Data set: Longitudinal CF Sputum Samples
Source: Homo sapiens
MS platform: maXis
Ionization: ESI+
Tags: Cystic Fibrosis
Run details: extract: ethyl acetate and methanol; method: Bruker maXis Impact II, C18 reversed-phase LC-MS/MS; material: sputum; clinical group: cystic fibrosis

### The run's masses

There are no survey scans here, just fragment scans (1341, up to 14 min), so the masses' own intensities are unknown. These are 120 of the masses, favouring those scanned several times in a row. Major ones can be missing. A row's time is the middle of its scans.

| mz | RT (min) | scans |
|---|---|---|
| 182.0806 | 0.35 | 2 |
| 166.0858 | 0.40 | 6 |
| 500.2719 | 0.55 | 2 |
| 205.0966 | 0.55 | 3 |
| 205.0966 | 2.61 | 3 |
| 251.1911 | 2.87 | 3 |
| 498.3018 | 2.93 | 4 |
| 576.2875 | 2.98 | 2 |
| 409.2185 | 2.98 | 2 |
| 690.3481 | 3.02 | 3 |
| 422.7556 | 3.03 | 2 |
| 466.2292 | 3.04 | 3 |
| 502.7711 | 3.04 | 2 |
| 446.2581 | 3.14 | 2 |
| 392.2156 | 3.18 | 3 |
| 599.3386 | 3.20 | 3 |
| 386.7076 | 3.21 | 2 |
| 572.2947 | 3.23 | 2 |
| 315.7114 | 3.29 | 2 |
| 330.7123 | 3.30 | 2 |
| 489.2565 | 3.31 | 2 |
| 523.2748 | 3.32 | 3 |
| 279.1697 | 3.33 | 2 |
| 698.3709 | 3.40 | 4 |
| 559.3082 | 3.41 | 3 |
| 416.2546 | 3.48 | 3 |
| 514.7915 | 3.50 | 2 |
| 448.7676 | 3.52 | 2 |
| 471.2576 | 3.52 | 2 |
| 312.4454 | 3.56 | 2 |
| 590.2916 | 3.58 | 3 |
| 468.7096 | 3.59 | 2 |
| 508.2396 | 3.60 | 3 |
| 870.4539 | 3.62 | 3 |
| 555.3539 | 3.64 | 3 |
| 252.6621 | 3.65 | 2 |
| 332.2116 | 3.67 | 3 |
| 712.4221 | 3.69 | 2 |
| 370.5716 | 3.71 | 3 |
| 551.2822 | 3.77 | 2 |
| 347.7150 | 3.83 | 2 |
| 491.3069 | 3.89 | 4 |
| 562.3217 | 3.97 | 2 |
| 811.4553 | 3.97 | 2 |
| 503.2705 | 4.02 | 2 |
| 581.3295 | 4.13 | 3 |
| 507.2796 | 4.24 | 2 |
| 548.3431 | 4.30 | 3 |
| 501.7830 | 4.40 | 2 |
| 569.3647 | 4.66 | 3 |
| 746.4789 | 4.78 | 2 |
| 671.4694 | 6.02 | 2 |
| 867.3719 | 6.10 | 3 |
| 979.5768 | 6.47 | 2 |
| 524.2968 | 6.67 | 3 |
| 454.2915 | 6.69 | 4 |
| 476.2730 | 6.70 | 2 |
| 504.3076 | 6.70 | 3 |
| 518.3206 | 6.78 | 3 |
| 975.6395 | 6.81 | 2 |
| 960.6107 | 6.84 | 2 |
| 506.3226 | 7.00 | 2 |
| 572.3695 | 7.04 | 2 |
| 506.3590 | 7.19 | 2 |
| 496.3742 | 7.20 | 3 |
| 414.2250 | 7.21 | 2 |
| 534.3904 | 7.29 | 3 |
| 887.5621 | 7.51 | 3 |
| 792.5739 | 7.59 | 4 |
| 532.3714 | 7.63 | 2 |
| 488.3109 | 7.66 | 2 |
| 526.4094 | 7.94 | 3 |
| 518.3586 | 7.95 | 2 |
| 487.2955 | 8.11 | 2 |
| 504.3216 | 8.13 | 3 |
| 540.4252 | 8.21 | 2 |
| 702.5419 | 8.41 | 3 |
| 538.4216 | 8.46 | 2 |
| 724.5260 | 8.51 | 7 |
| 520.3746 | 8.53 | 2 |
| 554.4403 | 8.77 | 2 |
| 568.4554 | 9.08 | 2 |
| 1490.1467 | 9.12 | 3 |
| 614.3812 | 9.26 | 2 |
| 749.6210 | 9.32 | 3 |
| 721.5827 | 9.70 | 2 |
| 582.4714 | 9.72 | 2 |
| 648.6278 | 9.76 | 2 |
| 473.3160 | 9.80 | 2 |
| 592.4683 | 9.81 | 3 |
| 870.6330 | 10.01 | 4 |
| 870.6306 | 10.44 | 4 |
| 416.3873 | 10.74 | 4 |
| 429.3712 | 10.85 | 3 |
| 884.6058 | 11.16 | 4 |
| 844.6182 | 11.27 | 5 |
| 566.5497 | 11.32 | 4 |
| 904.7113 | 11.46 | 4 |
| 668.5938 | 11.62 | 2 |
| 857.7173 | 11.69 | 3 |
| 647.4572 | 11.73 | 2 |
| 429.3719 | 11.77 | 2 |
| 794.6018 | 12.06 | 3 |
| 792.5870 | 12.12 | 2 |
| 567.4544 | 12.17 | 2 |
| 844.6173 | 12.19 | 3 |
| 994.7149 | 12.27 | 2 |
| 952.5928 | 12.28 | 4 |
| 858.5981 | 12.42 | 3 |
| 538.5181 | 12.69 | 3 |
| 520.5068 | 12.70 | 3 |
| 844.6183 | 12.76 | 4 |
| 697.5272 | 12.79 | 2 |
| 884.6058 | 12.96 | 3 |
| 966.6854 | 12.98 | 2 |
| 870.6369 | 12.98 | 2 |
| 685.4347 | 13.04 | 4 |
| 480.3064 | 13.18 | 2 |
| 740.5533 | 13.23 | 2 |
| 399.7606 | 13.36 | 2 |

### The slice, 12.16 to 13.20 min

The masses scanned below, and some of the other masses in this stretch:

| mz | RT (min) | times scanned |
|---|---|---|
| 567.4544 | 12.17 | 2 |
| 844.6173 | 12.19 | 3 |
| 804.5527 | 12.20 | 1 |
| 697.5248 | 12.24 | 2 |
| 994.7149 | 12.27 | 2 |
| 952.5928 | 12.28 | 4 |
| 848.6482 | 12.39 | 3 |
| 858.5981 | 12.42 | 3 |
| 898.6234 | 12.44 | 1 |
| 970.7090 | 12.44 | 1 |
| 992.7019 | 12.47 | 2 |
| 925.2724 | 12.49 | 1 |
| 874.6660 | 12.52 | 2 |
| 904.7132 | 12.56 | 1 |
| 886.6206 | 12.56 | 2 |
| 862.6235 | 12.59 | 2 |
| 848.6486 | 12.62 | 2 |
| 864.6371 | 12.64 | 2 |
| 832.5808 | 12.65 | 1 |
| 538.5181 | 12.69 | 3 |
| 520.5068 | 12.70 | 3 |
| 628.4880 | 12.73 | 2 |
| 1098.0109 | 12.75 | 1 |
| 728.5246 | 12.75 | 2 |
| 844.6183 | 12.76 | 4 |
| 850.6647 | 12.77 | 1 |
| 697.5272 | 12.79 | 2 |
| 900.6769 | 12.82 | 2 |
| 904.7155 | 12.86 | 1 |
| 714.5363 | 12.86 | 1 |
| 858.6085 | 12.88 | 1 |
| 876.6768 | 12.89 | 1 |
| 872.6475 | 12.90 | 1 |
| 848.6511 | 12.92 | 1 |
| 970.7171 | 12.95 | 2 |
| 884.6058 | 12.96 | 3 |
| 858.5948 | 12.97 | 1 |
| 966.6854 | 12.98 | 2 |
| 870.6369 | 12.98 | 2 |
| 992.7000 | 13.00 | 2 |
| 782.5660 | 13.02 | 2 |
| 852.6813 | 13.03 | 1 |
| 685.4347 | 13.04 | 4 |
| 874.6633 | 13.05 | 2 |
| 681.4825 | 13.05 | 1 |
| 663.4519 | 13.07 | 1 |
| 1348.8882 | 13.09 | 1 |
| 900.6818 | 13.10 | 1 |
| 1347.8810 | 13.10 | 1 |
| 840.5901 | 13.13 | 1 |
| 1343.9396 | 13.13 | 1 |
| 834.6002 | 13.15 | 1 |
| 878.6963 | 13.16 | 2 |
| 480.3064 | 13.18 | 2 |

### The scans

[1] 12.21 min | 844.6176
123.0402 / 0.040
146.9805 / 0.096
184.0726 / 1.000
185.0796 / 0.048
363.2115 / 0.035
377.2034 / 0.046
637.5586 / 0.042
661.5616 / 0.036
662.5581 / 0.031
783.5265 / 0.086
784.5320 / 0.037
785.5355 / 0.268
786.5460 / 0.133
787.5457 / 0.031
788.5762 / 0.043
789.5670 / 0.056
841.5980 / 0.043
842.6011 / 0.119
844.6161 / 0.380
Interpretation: Tentative composition C48H88NNaO7P+.
Peaks:
- 844.6161 C48H88NNaO7P+ precursor
- 185.0796 C9H13O4+
- 146.9805 C2H5NaO4P+

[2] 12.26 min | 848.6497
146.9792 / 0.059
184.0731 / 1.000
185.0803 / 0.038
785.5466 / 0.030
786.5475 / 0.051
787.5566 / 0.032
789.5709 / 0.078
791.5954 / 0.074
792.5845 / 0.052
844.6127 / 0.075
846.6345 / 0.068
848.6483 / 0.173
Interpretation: Likely formula C50H90NO7P ([M+H]+, ion C50H91NO7P+). This scan alone may not settle the call.

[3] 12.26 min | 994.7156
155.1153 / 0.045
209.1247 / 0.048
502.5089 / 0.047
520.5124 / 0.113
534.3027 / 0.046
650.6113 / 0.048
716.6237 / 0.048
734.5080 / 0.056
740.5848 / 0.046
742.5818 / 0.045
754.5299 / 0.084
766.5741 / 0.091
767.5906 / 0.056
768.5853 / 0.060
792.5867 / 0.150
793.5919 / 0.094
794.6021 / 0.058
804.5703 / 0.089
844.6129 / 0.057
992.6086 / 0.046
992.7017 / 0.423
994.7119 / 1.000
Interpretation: Composition C54H101NNaO13+; not identified further. This ion alone may not settle the call.

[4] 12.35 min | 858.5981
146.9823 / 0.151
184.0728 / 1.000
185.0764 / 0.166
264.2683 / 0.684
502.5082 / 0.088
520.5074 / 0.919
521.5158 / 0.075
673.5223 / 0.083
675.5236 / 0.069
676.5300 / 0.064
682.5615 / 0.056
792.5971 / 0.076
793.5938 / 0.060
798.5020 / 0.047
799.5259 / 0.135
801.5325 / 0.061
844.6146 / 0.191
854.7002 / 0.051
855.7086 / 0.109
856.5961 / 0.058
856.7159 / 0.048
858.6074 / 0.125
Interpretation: Likely formula C50H84NO8P ([M+H]+, ion C50H85NO8P+). This scan alone may not settle the call.
Peaks:
- 858.6074 C50H85NO8P+ precursor
- 799.5259 C47H76O8P+
- 676.5300 C44H70NO4+
- 520.5074 C34H66NO2+
- 264.2683 C18H34N+

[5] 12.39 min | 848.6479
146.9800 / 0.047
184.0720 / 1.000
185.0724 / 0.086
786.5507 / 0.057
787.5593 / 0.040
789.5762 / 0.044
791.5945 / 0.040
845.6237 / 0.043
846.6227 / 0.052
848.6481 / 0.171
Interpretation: Tentatively the lipid PC O-42:6 (C50H90NO7P, [M+H]+). This scan alone may not settle the call.
Peaks:
- 848.6481 C50H91NO7P+ precursor
- 789.5762 C47H82O7P+

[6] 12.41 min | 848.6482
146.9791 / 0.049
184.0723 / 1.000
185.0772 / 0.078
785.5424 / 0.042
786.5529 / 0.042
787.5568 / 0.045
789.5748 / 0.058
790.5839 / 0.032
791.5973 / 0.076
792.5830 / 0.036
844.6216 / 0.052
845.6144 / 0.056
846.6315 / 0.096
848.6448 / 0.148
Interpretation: Tentatively the lipid PC O-42:6 (C50H90NO7P, [M+H]+). This scan alone may not settle the call.
Peaks:
- 848.6448 C50H91NO7P+ precursor
- 789.5748 C47H82O7P+

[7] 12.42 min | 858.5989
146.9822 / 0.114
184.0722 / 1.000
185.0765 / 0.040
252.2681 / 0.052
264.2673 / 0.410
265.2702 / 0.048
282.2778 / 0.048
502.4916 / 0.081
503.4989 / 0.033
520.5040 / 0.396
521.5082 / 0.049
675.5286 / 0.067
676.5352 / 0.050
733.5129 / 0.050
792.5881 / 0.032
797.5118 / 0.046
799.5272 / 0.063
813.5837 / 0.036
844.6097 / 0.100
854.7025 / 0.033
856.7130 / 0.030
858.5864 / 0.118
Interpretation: Likely formula C50H84NO8P ([M+H]+, ion C50H85NO8P+). This scan alone may not settle the call.
Peaks:
- 799.5272 C47H76O8P+
- 733.5129 C43H74O7P+
- 675.5286 C38H76O7P+
- 282.2778 C18H36NO+
- 264.2673 C18H34N+
- 252.2681 C17H34N+

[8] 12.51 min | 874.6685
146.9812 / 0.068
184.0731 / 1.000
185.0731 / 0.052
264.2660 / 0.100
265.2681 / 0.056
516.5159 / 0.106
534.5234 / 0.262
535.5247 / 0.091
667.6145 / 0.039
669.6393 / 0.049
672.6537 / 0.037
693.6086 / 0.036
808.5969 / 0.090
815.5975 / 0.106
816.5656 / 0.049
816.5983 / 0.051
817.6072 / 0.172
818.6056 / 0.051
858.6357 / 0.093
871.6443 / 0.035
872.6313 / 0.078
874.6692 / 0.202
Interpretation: Tentatively the lipid PC O-44:7 (C52H92NO7P, [M+H]+). This scan alone may not settle the call.
Peaks:
- 874.6692 C52H93NO7P+ precursor
- 858.6357 C51H89NO7P+
- 818.6056 C48H85NO7P+
- 817.6072 C49H86O7P+
- 808.5969 C50H83NO5P+
- 534.5234 C35H68NO2+

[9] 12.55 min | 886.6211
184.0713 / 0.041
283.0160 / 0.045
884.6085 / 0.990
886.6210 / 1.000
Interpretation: Composition C46H89NNaO13+; not identified further. This ion alone may not settle the call.

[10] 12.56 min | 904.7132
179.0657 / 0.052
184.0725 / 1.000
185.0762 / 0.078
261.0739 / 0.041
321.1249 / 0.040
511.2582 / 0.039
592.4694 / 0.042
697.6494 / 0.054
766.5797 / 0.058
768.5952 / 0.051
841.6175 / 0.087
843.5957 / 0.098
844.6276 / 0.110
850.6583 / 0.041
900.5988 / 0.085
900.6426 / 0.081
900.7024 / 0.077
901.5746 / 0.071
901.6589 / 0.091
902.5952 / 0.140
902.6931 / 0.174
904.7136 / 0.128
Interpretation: Probably PC O-46:6, C54H98NO7P, as [M+H]+.
Peaks:
- 904.7136 C54H99NO7P+ precursor
- 697.6494 C47H85O3+
- 592.4694 C32H67NO6P+

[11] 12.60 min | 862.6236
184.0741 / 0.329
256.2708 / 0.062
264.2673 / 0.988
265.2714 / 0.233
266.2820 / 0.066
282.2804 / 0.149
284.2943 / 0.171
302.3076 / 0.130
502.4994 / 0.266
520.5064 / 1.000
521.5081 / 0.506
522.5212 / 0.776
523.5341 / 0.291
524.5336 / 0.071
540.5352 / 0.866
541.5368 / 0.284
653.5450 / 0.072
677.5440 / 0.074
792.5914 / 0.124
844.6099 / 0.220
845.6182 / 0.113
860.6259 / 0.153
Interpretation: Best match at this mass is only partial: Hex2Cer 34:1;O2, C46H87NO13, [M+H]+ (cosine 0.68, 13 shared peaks). Formula: undetermined.

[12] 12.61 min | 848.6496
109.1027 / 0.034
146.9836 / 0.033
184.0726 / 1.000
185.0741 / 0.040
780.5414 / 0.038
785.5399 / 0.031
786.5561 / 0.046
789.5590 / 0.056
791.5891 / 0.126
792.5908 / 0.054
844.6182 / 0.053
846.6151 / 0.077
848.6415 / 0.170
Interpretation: Likely formula C50H90NO7P ([M+H]+, ion C50H91NO7P+).

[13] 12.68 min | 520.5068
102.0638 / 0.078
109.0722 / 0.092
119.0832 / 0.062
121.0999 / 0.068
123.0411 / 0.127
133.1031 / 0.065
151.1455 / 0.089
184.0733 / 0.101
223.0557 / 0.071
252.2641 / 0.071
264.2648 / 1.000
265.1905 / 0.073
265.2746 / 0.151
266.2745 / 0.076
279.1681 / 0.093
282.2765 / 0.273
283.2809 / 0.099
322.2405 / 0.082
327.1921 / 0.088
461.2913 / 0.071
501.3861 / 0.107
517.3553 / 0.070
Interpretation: Composition C34H66NO2+; not identified further. Some main peaks are unassigned, so the spectrum may be mixed.

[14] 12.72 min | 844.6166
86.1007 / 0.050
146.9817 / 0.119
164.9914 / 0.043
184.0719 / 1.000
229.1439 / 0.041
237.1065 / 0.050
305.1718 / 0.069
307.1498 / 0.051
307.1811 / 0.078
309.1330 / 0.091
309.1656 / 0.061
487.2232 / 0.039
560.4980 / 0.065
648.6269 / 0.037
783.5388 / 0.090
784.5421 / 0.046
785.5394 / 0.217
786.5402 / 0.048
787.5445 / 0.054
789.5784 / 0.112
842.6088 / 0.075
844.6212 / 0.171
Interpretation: Tentative composition C50H87NO7P+. This scan alone may not settle the call.
Peaks:
- 844.6212 C50H87NO7P+ precursor
- 789.5784 C47H82O7P+
- 229.1439 C12H21O4+

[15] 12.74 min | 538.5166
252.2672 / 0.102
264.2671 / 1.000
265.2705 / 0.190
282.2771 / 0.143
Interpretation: [M+H]+ of Cer 18:1;O2/16:0, C34H67NO3 (rule-based lipid annotation). Double-bond positions are not determined.
Peaks:
- 264.2671 C18H34N+
- 252.2672 C17H34N+

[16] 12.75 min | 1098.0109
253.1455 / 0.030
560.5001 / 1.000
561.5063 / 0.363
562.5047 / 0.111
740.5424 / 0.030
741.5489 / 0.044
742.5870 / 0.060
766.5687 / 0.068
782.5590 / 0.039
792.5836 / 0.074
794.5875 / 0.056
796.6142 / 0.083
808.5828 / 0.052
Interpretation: Appears at about the same time as scan 15, and together they fit one molecule, C34H67NO3, as [M+H]+ there and [2M+Na]+ here. That would make the ion C68H134N2NaO6+.

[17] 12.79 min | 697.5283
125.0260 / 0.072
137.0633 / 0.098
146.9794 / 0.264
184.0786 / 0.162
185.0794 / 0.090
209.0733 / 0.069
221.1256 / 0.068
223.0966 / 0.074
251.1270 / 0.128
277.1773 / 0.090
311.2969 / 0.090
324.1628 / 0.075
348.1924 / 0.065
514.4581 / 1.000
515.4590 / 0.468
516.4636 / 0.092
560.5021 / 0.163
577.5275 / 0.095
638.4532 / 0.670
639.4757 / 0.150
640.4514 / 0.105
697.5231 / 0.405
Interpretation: Tentative composition C39H74N2O6P+. This scan alone may not settle the call.

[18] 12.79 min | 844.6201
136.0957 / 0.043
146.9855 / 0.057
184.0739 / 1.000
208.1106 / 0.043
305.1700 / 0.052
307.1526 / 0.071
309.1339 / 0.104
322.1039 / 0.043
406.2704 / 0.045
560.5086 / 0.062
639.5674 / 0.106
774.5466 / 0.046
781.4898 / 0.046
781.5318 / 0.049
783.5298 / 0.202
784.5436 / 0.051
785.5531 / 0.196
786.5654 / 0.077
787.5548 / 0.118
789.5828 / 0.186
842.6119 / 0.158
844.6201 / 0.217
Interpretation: Tentative composition C50H87NO7P+.
Peaks:
- 844.6201 C50H87NO7P+ precursor
- 789.5828 C50H80NO4P+•
- 639.5674 C43H75O3+
- 406.2704 C20H41NO5P+
- 322.1039 C12H21NO7P+
- 208.1106 C15H14N+
- 136.0957 C5H14NO3+

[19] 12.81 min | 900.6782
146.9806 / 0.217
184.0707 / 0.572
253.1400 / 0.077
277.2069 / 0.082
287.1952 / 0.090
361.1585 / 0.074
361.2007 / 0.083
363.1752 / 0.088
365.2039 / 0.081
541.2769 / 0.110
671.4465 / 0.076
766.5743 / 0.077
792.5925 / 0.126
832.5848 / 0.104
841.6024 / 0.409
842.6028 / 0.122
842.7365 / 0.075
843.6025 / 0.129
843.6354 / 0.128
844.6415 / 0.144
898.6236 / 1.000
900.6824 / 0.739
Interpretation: Tentative composition C52H96NNaO7P+. This ion alone may not settle the call.

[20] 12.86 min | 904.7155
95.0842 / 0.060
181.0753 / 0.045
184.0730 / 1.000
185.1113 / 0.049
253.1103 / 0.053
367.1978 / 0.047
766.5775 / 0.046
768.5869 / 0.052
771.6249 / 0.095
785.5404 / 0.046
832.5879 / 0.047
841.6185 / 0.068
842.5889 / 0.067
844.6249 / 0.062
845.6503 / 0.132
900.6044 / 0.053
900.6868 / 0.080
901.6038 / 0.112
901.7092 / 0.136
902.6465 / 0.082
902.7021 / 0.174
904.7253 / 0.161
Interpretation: Probably PC O-46:6, C54H98NO7P, as [M+H]+.
Peaks:
- 768.5869 C44H83NO7P+

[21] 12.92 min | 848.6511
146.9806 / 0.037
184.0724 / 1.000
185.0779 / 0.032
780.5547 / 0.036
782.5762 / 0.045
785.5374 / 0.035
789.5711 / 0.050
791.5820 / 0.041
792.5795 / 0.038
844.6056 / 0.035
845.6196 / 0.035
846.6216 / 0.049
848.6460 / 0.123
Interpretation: Tentatively the lipid PC O-42:6 (C50H90NO7P, [M+H]+). This scan alone may not settle the call.

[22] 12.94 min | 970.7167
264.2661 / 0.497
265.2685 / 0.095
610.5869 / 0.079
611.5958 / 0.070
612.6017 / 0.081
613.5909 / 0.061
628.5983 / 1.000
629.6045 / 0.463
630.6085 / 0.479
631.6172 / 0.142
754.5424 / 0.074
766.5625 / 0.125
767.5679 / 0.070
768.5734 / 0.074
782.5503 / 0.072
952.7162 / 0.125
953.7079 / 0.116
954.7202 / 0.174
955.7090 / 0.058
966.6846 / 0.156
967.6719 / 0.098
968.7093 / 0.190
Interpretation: Likely formula C54H99NO13 ([M+H]+, ion C54H100NO13+).

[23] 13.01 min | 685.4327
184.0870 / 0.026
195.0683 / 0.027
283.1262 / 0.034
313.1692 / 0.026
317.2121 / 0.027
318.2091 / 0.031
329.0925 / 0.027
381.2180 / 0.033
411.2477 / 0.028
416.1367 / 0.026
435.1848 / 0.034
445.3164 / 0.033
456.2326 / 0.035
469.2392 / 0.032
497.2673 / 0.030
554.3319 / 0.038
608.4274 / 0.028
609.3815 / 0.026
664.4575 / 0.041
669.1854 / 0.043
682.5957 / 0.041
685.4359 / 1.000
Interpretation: Tentative composition C42H63NaO4P+. This scan alone may not settle the call.

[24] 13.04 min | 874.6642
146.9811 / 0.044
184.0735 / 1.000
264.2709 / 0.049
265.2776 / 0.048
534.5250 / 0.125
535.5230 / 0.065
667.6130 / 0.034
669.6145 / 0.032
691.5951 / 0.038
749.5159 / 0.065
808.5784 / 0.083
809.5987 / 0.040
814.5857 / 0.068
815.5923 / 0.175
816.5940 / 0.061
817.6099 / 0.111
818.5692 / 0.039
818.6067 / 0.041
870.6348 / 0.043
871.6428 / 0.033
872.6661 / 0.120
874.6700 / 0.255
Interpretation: Tentative composition C52H93NO7P+.
Peaks:
- 818.6067 C48H85NO7P+
- 817.6099 C49H86O7P+
- 815.5923 C49H84O7P+
- 535.5230 C39H67+
- 534.5250 C35H68NO2+

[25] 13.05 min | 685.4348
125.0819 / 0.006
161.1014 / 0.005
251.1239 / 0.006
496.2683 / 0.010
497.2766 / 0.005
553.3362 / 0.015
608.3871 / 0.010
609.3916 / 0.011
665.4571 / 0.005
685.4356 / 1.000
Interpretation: Composition C42H63NaO4P+; not identified further. This ion alone may not settle the call.

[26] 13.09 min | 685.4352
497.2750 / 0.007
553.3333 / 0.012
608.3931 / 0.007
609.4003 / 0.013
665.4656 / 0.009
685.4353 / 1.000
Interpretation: Tentative composition C42H63NaO4P+. This ion alone may not settle the call.

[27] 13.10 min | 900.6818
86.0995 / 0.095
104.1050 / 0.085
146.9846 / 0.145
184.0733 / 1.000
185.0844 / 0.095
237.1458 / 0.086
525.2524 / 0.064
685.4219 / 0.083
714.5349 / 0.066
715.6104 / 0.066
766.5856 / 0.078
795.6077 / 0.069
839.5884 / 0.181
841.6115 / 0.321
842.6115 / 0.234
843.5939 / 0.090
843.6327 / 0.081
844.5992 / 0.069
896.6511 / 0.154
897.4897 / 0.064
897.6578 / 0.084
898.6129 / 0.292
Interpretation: Tentative composition C52H96NNaO7P+. This ion alone may not settle the call.
Peaks:
- 842.6115 C49H88NaO7P+•
- 766.5856 C46H82NNaO4P+
- 237.1458 C12H22NaO3+
- 146.9846 C4H4O4P+

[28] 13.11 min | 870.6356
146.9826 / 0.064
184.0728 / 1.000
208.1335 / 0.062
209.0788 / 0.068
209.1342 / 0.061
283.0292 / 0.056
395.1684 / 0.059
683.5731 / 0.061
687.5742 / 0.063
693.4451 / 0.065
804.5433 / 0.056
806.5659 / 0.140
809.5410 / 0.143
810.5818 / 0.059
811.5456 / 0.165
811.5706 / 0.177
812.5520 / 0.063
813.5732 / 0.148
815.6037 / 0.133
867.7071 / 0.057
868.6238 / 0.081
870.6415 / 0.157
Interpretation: Tentative composition C52H89NO7P+.
Peaks:
- 870.6415 C52H89NO7P+ precursor
- 208.1335 C12H18NO2+

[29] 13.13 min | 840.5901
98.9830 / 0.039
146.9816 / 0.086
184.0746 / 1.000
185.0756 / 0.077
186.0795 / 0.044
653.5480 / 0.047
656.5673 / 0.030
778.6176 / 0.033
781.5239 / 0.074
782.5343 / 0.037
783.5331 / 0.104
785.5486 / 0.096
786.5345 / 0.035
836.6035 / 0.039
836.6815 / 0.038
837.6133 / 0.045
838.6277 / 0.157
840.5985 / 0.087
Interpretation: Tentative composition C48H84NNaO7P+. This ion alone may not settle the call.
Peaks:
- 785.5486 C47H78O7P+
- 146.9816 C2H5NaO4P+

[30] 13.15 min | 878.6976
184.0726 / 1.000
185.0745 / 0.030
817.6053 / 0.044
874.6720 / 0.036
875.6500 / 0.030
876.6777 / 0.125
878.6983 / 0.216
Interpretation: Likely formula C52H96NO7P ([M+H]+, ion C52H97NO7P+).

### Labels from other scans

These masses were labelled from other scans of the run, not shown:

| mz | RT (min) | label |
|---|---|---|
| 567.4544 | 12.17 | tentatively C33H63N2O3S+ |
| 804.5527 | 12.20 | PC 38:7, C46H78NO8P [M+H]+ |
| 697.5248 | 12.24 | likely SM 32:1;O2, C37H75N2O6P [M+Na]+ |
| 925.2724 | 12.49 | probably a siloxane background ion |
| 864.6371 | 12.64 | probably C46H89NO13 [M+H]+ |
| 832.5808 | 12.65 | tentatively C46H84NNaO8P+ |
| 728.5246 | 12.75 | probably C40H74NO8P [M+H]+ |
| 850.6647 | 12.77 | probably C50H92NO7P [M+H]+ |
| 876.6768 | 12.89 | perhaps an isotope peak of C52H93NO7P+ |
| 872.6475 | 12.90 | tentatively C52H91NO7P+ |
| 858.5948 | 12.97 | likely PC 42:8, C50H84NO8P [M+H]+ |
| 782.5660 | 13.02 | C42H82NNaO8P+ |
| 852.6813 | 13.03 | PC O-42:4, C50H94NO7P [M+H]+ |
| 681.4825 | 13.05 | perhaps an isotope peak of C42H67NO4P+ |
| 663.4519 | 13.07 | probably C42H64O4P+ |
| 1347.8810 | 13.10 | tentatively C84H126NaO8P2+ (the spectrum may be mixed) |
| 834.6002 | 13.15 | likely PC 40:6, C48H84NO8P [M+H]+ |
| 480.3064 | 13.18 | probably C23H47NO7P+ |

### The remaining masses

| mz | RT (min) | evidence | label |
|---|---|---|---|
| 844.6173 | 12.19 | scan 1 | tentatively C48H88NNaO7P+ |
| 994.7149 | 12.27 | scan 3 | probably C54H101NNaO13+ |
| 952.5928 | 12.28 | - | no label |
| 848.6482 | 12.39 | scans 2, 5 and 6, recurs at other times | tentatively PC O-42:6, C50H90NO7P [M+H]+ (perhaps background, or a peak's tail) |
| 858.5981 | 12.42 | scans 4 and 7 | probably C50H84NO8P [M+H]+ |
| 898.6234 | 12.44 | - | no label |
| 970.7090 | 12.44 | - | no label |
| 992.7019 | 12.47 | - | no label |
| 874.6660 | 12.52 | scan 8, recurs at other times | tentatively PC O-44:7, C52H92NO7P [M+H]+ (perhaps background, or a peak's tail) |
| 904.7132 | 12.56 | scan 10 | likely PC O-46:6, C54H98NO7P [M+H]+ |
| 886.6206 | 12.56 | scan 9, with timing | probably [M+Na]+ of the molecule that gives 864.6371 (C46H89NO13) |
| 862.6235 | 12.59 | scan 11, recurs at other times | no label (perhaps background, or a peak's tail) |
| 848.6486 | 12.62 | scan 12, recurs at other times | probably C50H90NO7P [M+H]+ (perhaps background, or a peak's tail) |
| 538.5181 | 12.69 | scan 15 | Cer 18:1;O2/16:0, C34H67NO3 [M+H]+ |
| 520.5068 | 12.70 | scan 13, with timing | probably [M+H-H2O]+ of the molecule that gives 538.5181 (Cer 18:1;O2/16:0) |
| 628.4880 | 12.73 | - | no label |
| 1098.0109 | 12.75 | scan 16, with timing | probably [2M+Na]+ of the molecule that gives 538.5181 (Cer 18:1;O2/16:0) |
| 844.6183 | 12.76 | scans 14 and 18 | tentatively C50H87NO7P+ |
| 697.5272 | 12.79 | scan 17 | tentatively C39H74N2O6P+ |
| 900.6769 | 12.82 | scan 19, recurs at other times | tentatively C52H96NNaO7P+ (perhaps background, or a peak's tail) |
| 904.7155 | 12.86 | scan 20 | likely PC O-46:6, C54H98NO7P [M+H]+ |
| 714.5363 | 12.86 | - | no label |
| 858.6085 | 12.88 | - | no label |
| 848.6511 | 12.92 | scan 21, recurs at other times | tentatively PC O-42:6, C50H90NO7P [M+H]+ (perhaps background, or a peak's tail) |
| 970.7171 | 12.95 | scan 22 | probably C54H99NO13 [M+H]+ |
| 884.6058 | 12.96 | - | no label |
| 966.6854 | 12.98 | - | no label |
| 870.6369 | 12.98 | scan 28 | tentatively C52H89NO7P+ |
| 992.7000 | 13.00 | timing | probably [M+Na]+ of the molecule that gives 970.7171 (C54H99NO13) |
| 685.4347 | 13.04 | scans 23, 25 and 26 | tentatively C42H63NaO4P+ |
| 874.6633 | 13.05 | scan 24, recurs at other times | tentatively C52H93NO7P+ (perhaps background, or a peak's tail) |
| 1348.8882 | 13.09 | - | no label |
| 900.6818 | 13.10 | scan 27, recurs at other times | tentatively C52H96NNaO7P+ (perhaps background, or a peak's tail) |
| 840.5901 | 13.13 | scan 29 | tentatively C48H84NNaO7P+ |
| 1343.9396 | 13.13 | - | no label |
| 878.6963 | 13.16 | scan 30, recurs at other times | probably C52H96NO7P [M+H]+ (perhaps background, or a peak's tail) |

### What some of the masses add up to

- At 12.64 min, 2 masses probably come from one molecule, C46H89NO13: 864.6371 [M+H]+ and 886.6206 [M+Na]+.
- At 12.69 min, 3 masses probably come from one molecule, Cer 18:1;O2/16:0 (C34H67NO3): 538.5181 [M+H]+, 520.5068 [M+H-H2O]+ and 1098.0109 [2M+Na]+.
- At 12.95 min, 2 masses probably come from one molecule, C54H99NO13: 970.7171 [M+H]+ and 992.7000 [M+Na]+.